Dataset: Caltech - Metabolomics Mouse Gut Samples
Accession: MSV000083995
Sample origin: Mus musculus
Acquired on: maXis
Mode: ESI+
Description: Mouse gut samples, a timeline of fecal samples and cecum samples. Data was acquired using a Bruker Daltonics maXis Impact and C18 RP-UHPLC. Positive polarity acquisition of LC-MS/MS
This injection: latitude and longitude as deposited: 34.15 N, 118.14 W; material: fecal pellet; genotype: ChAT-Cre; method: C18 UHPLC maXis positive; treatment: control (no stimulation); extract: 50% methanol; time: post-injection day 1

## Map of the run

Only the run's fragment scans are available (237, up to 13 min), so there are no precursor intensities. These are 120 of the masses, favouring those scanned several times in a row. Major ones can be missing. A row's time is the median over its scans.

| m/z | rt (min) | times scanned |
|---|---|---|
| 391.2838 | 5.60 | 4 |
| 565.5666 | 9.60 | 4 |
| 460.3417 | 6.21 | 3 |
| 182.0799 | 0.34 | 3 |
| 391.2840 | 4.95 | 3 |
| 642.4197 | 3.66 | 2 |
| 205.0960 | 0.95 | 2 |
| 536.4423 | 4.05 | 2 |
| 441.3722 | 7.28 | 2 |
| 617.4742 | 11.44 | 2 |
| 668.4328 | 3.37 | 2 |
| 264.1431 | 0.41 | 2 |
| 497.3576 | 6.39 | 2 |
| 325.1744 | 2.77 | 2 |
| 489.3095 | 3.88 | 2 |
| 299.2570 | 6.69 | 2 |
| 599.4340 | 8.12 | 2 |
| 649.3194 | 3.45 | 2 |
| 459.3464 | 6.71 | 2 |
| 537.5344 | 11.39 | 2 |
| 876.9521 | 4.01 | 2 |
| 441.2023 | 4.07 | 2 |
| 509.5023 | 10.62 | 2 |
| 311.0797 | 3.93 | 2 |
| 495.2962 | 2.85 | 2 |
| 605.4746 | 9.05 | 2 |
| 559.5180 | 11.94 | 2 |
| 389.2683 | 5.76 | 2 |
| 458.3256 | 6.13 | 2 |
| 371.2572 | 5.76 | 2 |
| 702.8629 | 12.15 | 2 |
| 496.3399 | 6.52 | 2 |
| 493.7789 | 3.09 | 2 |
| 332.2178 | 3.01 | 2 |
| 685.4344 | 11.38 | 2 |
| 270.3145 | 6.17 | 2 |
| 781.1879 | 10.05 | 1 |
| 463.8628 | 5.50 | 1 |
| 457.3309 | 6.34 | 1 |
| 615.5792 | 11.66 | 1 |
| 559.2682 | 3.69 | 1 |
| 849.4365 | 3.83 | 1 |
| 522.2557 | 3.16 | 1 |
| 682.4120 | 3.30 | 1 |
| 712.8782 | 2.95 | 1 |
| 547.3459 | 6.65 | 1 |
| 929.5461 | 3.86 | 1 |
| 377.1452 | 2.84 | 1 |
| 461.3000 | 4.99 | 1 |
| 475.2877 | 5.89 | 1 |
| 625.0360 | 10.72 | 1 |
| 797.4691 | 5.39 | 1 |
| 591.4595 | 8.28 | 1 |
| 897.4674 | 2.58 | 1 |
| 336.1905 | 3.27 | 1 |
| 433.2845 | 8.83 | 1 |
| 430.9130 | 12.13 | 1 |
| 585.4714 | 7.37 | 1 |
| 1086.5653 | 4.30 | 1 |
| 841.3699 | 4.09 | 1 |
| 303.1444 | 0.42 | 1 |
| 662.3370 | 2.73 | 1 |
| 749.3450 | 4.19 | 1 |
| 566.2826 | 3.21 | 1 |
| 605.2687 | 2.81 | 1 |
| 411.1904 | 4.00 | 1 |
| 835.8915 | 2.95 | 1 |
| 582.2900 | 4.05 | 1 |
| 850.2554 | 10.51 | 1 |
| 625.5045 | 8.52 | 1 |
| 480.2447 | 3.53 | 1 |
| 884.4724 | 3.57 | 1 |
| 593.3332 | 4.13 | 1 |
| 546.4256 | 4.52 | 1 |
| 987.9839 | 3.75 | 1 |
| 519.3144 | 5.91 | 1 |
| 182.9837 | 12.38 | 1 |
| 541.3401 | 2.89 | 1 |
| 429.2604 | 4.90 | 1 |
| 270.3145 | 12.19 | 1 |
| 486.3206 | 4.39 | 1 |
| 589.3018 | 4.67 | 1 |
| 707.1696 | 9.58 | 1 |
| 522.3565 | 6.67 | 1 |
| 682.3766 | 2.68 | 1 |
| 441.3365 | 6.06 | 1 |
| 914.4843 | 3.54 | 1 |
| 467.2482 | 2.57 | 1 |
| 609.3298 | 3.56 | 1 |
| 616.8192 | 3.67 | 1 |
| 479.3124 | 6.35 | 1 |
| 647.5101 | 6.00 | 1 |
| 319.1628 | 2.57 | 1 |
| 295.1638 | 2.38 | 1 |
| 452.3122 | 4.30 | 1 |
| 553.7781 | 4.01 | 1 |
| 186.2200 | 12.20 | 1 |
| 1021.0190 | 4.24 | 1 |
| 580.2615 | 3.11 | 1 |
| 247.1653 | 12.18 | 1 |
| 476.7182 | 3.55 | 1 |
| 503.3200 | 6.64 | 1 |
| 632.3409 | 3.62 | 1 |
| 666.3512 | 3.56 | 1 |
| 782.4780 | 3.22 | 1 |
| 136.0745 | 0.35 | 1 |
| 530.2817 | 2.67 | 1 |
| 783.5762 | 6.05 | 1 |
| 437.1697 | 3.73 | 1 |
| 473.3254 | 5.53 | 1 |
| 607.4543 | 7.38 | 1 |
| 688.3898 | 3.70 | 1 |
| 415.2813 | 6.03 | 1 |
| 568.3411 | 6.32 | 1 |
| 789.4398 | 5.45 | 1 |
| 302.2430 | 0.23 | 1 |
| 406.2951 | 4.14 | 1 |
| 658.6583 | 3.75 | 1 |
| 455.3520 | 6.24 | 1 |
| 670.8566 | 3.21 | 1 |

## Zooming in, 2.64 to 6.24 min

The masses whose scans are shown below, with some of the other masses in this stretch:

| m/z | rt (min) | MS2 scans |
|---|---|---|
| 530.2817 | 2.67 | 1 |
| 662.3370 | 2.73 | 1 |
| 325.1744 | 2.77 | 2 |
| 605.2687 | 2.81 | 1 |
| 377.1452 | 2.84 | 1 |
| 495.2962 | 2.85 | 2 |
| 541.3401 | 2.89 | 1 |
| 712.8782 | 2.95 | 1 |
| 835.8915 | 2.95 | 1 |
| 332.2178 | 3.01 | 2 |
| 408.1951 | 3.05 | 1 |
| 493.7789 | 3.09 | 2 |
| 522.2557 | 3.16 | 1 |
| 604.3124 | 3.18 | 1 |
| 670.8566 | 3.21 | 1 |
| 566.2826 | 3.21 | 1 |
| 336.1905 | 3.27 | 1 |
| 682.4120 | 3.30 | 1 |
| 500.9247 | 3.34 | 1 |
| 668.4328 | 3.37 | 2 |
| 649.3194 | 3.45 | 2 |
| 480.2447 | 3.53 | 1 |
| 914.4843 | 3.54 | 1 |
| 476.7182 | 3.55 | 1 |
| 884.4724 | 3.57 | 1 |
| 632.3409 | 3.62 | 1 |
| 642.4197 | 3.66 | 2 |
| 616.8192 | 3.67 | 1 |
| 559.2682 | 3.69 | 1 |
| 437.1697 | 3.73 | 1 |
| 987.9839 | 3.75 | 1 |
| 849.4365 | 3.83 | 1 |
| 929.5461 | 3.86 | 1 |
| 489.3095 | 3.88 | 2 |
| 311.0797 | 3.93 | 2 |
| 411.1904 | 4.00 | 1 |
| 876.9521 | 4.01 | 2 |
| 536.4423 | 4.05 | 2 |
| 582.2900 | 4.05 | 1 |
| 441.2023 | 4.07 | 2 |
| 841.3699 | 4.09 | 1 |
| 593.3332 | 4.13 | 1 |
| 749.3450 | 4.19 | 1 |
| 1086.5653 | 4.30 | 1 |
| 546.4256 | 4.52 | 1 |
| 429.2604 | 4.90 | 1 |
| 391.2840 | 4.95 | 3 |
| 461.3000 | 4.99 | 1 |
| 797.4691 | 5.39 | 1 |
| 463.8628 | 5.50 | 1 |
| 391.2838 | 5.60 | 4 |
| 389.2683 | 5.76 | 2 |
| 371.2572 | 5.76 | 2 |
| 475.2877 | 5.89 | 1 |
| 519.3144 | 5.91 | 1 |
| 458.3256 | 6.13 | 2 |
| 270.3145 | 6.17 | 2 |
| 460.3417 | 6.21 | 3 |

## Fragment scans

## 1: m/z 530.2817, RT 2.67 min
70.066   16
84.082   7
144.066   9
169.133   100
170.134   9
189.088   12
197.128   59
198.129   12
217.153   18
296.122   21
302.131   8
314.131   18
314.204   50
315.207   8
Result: Likely formula C23H39N5O9 ([M+H]+, ion C23H40N5O9+). (p = 0.90).
Peak assignments:
  169.133: C9H17N2O+
  189.088: C10H11N3O+•
  197.128: C10H17N2O2+
  217.153: C10H21N2O3+
  296.122: C13H18N3O5+
  302.131: C12H20N3O6+
  314.131: C13H20N3O6+
  314.204: C15H28N3O4+

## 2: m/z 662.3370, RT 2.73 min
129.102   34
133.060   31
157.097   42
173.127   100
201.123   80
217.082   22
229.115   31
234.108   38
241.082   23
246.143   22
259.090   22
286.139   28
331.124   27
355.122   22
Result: Small ions: 129.102 C6H13N2O+.

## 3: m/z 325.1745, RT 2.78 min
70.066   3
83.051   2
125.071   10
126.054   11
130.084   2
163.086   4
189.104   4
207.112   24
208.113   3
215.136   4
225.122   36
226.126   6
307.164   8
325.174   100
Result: Ranked ion formulas (unconfirmed): C16H25N2O5+, score 0.87. Top candidate: [M+H]+ of C16H24N2O5. If C16H25N2O5+: fragment formulas: 307.164 C16H23N2O4+, 225.122 C11H17N2O3+, 207.112 C11H15N2O2+, 163.086 C9H11N2O+, 126.054 C6H8NO2+, 125.071 C6H9N2O+, 70.066 C4H8N+. Losses from the precursor: H2O to 307.164.

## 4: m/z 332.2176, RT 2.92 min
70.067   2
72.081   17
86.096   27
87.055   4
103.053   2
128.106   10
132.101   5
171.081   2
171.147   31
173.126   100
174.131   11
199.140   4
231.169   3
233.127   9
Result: Likely formula C15H29N3O5 ([M+H]+, ion C15H30N3O5+). This scan alone may not settle the call. (p = 0.90).
Peak assignments:
  72.081: C4H10N+
  86.096: C5H12N+
  128.106: C7H14NO+
  132.101: C6H14NO2+
  173.126: C8H17N2O2+
  233.127: C13H17N2O2+
Ranked candidates for C15H29N3O5 [M+H]+:
  Ser-Ile-Ile, CCC(C)C(NC(=O)C(NC(=O)C(N)CO)C(C)CC)C(=O)O 14%
  Ser-Ile-Leu, CCC(C)C(NC(=O)C(N)CO)C(=O)NC(CC(C)C)C(=O)O 9%
  Ser-Leu-Leu, CC(C)CC(NC(=O)C(CC(C)C)NC(=O)C(N)CO)C(=O)O 4%
  Ser-Leu-Ile, CCC(C)C(NC(=O)C(CC(C)C)NC(=O)C(N)CO)C(=O)O 3%
  not listed 70%

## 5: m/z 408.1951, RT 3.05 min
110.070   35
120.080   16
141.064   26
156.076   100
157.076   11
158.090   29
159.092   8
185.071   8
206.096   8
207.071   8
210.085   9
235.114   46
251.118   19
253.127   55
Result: Small ions: 141.064 C6H9N2O2+, 120.080 C8H10N+, 110.070 C5H8N3+. Often a marker: 120.080 (phenylalanine immonium), 110.070 (histidine immonium); isomers are possible.

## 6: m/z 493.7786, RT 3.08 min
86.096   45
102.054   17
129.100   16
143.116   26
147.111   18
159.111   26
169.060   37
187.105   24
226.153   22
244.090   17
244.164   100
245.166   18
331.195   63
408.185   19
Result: Small ions: 102.054 C4H8NO2+, 86.096 C5H12N+. Often a marker: 86.096 (leucine or isoleucine immonium); isomers are possible.

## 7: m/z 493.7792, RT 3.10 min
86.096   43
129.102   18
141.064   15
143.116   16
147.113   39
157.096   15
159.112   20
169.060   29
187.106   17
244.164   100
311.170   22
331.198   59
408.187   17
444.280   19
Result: Small ions: 141.064 C6H9N2O2+, 86.096 C5H12N+. Often a marker: 86.096 (leucine or isoleucine immonium); isomers are possible.

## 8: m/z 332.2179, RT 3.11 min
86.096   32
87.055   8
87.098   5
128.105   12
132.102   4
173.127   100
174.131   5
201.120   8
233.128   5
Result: Likely formula C15H29N3O5 ([M+H]+, ion C15H30N3O5+). (p = 0.99).
Peak assignments:
  86.096: C5H12N+
  87.055: C3H7N2O+
  128.105: C7H14NO+
  173.127: C8H17N2O2+
  233.128: C13H17N2O2+
Ranked candidates for C15H29N3O5 [M+H]+:
  Ser-Ile-Ile, CCC(C)C(NC(=O)C(NC(=O)C(N)CO)C(C)CC)C(=O)O 16%
  Ser-Ile-Leu, CCC(C)C(NC(=O)C(N)CO)C(=O)NC(CC(C)C)C(=O)O 10%
  Ser-Leu-Leu, CC(C)CC(NC(=O)C(CC(C)C)NC(=O)C(N)CO)C(=O)O 4%
  Ser-Leu-Ile, CCC(C)C(NC(=O)C(CC(C)C)NC(=O)C(N)CO)C(=O)O 4%
  not listed 66%

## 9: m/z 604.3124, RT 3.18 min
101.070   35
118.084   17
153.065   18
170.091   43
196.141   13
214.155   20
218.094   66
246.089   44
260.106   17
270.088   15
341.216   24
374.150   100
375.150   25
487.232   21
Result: Small ions: 101.070 C4H9N2O+.

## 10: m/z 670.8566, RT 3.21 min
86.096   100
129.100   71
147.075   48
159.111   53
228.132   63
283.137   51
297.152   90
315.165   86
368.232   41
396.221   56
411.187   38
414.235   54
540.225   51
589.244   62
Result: Small ions: 147.075 C5H11N2O3+, 86.096 C5H12N+. Often a marker: 86.096 (leucine or isoleucine immonium); isomers are possible.

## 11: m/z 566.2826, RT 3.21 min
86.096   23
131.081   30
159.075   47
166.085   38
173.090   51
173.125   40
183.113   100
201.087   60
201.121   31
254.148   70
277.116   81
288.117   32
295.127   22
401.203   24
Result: Small ions: 173.090 C7H13N2O3+, 159.075 C6H11N2O3+, 86.096 C5H12N+. Often a marker: 86.096 (leucine or isoleucine immonium); isomers are possible.

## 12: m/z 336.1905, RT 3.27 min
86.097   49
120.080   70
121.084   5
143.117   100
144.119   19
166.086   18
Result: Likely formula C17H25N3O4 ([M+H]+, ion C17H26N3O4+). (p = 0.98).
Peak assignments:
  86.097: C5H12N+
  120.080: C8H10N+
  143.117: C7H15N2O+
  166.086: C9H12NO2+
Ranked candidates for C17H25N3O4 [M+H]+:
  Gly-Ile-Phe, CCC(C)C(NC(=O)CN)C(=O)NC(Cc1ccccc1)C(=O)O 22%
  Gly-Leu-Phe, CC(C)CC(NC(=O)CN)C(=O)NC(Cc1ccccc1)C(=O)O 19%
  not listed 59%

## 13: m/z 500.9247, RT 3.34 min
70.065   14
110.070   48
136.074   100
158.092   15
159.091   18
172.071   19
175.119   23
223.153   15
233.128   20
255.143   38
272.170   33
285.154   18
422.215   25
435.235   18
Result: Small ions: 110.070 C5H8N3+, 70.065 C4H8N+. Often a marker: 110.070 (histidine immonium); isomers are possible.

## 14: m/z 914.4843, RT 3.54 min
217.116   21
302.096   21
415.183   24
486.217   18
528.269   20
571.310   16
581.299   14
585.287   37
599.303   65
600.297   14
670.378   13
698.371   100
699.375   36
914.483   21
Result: Best ion formula, uncertain: C40H68N9O15+. (p = 0.62).
Peak assignments:
  217.116: C9H17N2O4+
  914.483: C40H68N9O15+ precursor

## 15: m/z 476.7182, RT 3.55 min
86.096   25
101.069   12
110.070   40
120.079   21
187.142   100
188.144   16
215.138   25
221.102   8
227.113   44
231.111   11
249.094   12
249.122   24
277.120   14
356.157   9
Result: Small ions: 110.070 C5H8N3+, 101.069 C4H9N2O+, 86.096 C5H12N+. Often a marker: 110.070 (histidine immonium), 86.096 (leucine or isoleucine immonium); isomers are possible.

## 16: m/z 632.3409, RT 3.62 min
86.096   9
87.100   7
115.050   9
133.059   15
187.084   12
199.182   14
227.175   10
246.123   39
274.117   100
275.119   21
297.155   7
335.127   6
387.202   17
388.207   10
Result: Tentatively CCC(C)C(NC(=O)C(CC(C)C)NC(=O)C(Cc1c[nH]c2ccccc12)NC(=O)C(N)CO)C(=O)NC(CC(N)=O)C(=O)O or a related isomer (C30H45N7O8, [M+H]+). (p = 0.52).
Peak assignments:
  86.096: C5H12N+
  115.050: C4H7N2O2+
  133.059: C4H9N2O3+
  227.175: C12H23N2O2+
  274.117: C14H16N3O3+
  297.155: C13H21N4O4+
Ranked candidates for C30H45N7O8 [M+H]+:
  CCC(C)C(NC(=O)C(CC(C)C)NC(=O)C(Cc1c[nH]c2ccccc12)NC(=O)C(N)CO)C(=O)NC(CC(N)=O)C(=O)O 13%
  CC(C)CC(NC(=O)C(CC(C)C)NC(=O)C(Cc1c[nH]c2ccccc12)NC(=O)C(N)CO)C(=O)NC(CC(N)=O)C(=O)O (in silico) 4%
  not listed 83%

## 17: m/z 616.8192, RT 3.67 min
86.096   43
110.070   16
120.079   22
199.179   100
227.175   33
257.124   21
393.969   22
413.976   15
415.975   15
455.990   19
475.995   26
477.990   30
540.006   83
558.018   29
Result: Small ions: 120.079 C8H10N+, 86.096 C5H12N+. Often a marker: 120.079 (phenylalanine immonium), 86.096 (leucine or isoleucine immonium); isomers are possible.

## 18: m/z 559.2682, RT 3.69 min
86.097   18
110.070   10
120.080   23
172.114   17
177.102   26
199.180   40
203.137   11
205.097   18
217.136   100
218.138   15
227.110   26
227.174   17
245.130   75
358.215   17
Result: Small ions: 120.080 C8H10N+, 86.097 C5H12N+. Often a marker: 120.080 (phenylalanine immonium), 86.097 (leucine or isoleucine immonium); isomers are possible.

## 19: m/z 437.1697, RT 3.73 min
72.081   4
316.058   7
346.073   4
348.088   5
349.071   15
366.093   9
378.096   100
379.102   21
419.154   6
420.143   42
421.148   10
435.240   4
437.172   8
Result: Ranked ion formulas (unconfirmed): C24H25N2O6+, score 0.68; C16H29N4O8S+, score 0.18; C22H27ClN4NaO2+, score 0.10. If C24H25N2O6+: fragments: 420.143 C24H22NO6+, 378.096 C21H16NO6+, 366.093 C20H16NO6+, 72.081 C4H10N+. Losses from the precursor: NH3 to 420.143, C3H9N to 378.096.

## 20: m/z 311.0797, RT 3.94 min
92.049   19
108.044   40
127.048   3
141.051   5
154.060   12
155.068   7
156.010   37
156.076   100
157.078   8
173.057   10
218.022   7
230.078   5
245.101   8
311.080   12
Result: Likely Sulfadimethoxine, COc1cc(NS(=O)(=O)c2ccc(N)cc2)nc(OC)n1 (C12H14N4O4S, [M+H]+). (p = 0.79).
Peak assignments:
  92.049: C6H6N+ (*c1ccc(N)cc1)
  108.044: C6H6NO+
  154.060: C6H8N3O2+ (*Nc1cc(OC)nc(OC)n1)
  156.010: C6H6NO2S+ (*S(=O)(=O)c1ccc(N)cc1)
  156.076: C6H10N3O2+ (*Nc1cc(OC)nc(OC)n1)
  218.022: C6H8N3O4S+ (*S(=O)(=O)Nc1cc(OC)nc(OC)n1)
  245.101: C12H13N4O2+
  311.080: C12H15N4O4S+ precursor
Ranked candidates for C12H14N4O4S [M+H]+:
  Sulfadimethoxine, COc1cc(NS(=O)(=O)c2ccc(N)cc2)nc(OC)n1 79%
  sulphamoprine, COc1cc(OC)nc(NS(=O)(=O)c2ccc(N)cc2)n1 9%
  Sulfadoxine, COc1ncnc(NS(=O)(=O)c2ccc(N)cc2)c1OC 5%
  not listed 7%

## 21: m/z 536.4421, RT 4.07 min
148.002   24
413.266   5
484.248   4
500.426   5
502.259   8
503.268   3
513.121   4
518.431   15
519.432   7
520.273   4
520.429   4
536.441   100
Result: Composition C31H58N3O4+; not identified further. This scan alone may not settle the call.

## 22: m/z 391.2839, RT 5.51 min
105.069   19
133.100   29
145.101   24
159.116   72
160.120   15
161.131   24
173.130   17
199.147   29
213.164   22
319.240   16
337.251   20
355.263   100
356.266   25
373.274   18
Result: Composition C24H39O4+; not identified further. (p = 1.00). Likely class: Steroids and steroid derivatives. May be an in-source fragment.
Peak assignments:
  105.069: C8H9+
  133.100: C10H13+
  145.101: C11H13+
  159.116: C12H15+
  161.131: C12H17+
  199.147: C15H19+
  319.240: C24H31+
  337.251: C24H33O+

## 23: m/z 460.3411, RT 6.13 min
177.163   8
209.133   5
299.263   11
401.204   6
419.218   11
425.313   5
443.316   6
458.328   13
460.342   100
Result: Composition C28H46NO4+; not identified further. This scan alone may not settle the call.

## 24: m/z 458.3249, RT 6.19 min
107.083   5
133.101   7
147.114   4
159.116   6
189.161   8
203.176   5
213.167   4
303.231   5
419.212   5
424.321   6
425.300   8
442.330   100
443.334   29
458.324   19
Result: Best ion formula, uncertain: C28H44NO4+.

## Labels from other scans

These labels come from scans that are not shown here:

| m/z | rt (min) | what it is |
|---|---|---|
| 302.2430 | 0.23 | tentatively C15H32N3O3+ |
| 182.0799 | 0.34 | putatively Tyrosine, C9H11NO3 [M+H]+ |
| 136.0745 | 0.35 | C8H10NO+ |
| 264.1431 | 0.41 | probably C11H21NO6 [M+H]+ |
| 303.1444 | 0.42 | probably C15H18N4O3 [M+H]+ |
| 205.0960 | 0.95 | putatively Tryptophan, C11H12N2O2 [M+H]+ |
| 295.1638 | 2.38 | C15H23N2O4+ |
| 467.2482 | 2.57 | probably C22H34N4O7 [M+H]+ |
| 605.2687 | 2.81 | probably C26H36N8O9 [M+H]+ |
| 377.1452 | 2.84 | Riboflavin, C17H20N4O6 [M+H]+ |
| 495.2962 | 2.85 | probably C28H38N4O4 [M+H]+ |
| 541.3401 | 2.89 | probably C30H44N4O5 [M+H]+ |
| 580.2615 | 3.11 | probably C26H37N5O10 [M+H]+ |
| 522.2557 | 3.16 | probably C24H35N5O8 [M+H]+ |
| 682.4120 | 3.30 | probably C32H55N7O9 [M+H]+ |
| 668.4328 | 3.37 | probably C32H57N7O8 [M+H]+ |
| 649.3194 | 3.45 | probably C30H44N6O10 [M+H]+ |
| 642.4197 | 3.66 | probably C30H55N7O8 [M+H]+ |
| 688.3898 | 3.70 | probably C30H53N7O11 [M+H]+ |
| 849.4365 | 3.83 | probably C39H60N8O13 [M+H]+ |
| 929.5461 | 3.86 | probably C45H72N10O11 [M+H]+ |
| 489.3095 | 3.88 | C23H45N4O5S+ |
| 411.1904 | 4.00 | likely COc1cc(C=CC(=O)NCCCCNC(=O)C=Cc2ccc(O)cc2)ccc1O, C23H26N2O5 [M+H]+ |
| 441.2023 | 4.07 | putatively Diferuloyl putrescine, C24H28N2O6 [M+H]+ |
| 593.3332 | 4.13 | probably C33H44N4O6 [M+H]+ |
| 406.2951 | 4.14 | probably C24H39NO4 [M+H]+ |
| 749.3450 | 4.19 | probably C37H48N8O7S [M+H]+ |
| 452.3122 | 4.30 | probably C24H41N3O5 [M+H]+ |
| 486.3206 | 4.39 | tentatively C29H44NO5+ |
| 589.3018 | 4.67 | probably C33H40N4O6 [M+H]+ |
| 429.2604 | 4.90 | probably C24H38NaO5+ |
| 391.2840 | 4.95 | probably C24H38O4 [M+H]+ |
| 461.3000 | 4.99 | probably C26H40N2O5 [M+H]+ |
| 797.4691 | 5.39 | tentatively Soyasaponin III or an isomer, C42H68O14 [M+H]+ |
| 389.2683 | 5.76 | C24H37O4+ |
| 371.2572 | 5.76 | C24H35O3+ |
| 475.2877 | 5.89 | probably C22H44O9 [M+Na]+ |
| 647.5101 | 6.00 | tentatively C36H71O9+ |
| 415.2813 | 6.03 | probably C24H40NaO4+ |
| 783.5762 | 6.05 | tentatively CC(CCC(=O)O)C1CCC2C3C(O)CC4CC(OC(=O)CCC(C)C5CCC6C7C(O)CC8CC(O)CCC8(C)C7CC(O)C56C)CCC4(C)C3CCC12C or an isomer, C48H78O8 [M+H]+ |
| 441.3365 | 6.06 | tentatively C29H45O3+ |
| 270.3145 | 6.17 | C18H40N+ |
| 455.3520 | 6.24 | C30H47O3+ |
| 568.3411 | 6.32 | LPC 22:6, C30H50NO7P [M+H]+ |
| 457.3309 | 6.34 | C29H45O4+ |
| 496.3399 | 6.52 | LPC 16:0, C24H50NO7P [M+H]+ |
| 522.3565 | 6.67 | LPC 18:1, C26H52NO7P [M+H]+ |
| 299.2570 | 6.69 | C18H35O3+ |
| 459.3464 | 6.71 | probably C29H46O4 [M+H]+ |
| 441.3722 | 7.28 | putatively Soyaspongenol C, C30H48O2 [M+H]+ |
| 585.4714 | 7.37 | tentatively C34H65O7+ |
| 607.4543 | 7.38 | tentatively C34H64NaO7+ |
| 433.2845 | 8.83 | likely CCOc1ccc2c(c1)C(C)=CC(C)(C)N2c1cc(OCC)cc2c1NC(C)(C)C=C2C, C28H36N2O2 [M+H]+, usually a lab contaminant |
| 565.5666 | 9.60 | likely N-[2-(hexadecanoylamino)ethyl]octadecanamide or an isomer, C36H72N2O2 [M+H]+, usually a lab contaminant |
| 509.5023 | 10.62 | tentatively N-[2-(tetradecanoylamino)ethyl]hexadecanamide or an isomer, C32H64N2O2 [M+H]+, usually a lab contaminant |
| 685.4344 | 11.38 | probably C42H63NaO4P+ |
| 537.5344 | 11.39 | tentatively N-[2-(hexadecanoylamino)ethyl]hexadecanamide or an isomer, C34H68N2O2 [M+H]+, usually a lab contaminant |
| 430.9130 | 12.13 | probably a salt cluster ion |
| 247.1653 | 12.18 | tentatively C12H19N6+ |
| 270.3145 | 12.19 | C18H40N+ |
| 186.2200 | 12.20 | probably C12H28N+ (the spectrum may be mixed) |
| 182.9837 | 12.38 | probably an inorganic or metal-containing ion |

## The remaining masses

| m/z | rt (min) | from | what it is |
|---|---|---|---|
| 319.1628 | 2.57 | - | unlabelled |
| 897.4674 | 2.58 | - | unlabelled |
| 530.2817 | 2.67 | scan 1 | probably C23H39N5O9 [M+H]+ |
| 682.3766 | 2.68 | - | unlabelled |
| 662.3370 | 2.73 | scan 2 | unlabelled |
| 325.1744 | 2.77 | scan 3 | unlabelled |
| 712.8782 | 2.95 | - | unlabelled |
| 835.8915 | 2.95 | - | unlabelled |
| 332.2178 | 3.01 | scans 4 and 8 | probably C15H29N3O5 [M+H]+ |
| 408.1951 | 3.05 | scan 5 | unlabelled |
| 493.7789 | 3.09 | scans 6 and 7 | unlabelled |
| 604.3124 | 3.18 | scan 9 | unlabelled |
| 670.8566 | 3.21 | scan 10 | unlabelled |
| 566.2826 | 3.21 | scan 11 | unlabelled |
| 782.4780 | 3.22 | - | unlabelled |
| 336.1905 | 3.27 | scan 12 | probably C17H25N3O4 [M+H]+ |
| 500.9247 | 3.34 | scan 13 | unlabelled |
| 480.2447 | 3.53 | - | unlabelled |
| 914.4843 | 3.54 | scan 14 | tentatively C40H68N9O15+ |
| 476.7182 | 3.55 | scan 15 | unlabelled |
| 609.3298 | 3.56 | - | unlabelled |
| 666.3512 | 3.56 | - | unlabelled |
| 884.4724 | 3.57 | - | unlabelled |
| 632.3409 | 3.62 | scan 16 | tentatively CCC(C)C(NC(=O)C(CC(C)C)NC(=O)C(Cc1c[nH]c2ccccc12)NC(=O)C(N)CO)C(=O)NC(CC(N)=O)C(=O)O or an isomer, C30H45N7O8 [M+H]+ |
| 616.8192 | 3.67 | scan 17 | unlabelled |
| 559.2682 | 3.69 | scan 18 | unlabelled |
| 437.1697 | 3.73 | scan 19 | unlabelled |
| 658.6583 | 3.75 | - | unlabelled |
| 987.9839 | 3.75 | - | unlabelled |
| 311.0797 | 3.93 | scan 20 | likely Sulfadimethoxine, C12H14N4O4S [M+H]+, often an added standard |
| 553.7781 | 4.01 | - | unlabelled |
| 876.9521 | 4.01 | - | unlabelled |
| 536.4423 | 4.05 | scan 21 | probably C31H58N3O4+ |
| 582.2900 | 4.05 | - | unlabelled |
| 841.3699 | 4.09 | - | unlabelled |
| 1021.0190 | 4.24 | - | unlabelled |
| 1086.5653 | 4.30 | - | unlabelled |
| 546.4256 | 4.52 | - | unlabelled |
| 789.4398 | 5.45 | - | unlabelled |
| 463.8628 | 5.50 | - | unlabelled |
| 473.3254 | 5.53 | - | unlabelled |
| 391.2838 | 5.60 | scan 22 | C24H39O4+ |
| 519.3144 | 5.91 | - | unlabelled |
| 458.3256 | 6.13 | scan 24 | tentatively C28H44NO4+ |
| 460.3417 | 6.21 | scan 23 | probably C28H46NO4+ |
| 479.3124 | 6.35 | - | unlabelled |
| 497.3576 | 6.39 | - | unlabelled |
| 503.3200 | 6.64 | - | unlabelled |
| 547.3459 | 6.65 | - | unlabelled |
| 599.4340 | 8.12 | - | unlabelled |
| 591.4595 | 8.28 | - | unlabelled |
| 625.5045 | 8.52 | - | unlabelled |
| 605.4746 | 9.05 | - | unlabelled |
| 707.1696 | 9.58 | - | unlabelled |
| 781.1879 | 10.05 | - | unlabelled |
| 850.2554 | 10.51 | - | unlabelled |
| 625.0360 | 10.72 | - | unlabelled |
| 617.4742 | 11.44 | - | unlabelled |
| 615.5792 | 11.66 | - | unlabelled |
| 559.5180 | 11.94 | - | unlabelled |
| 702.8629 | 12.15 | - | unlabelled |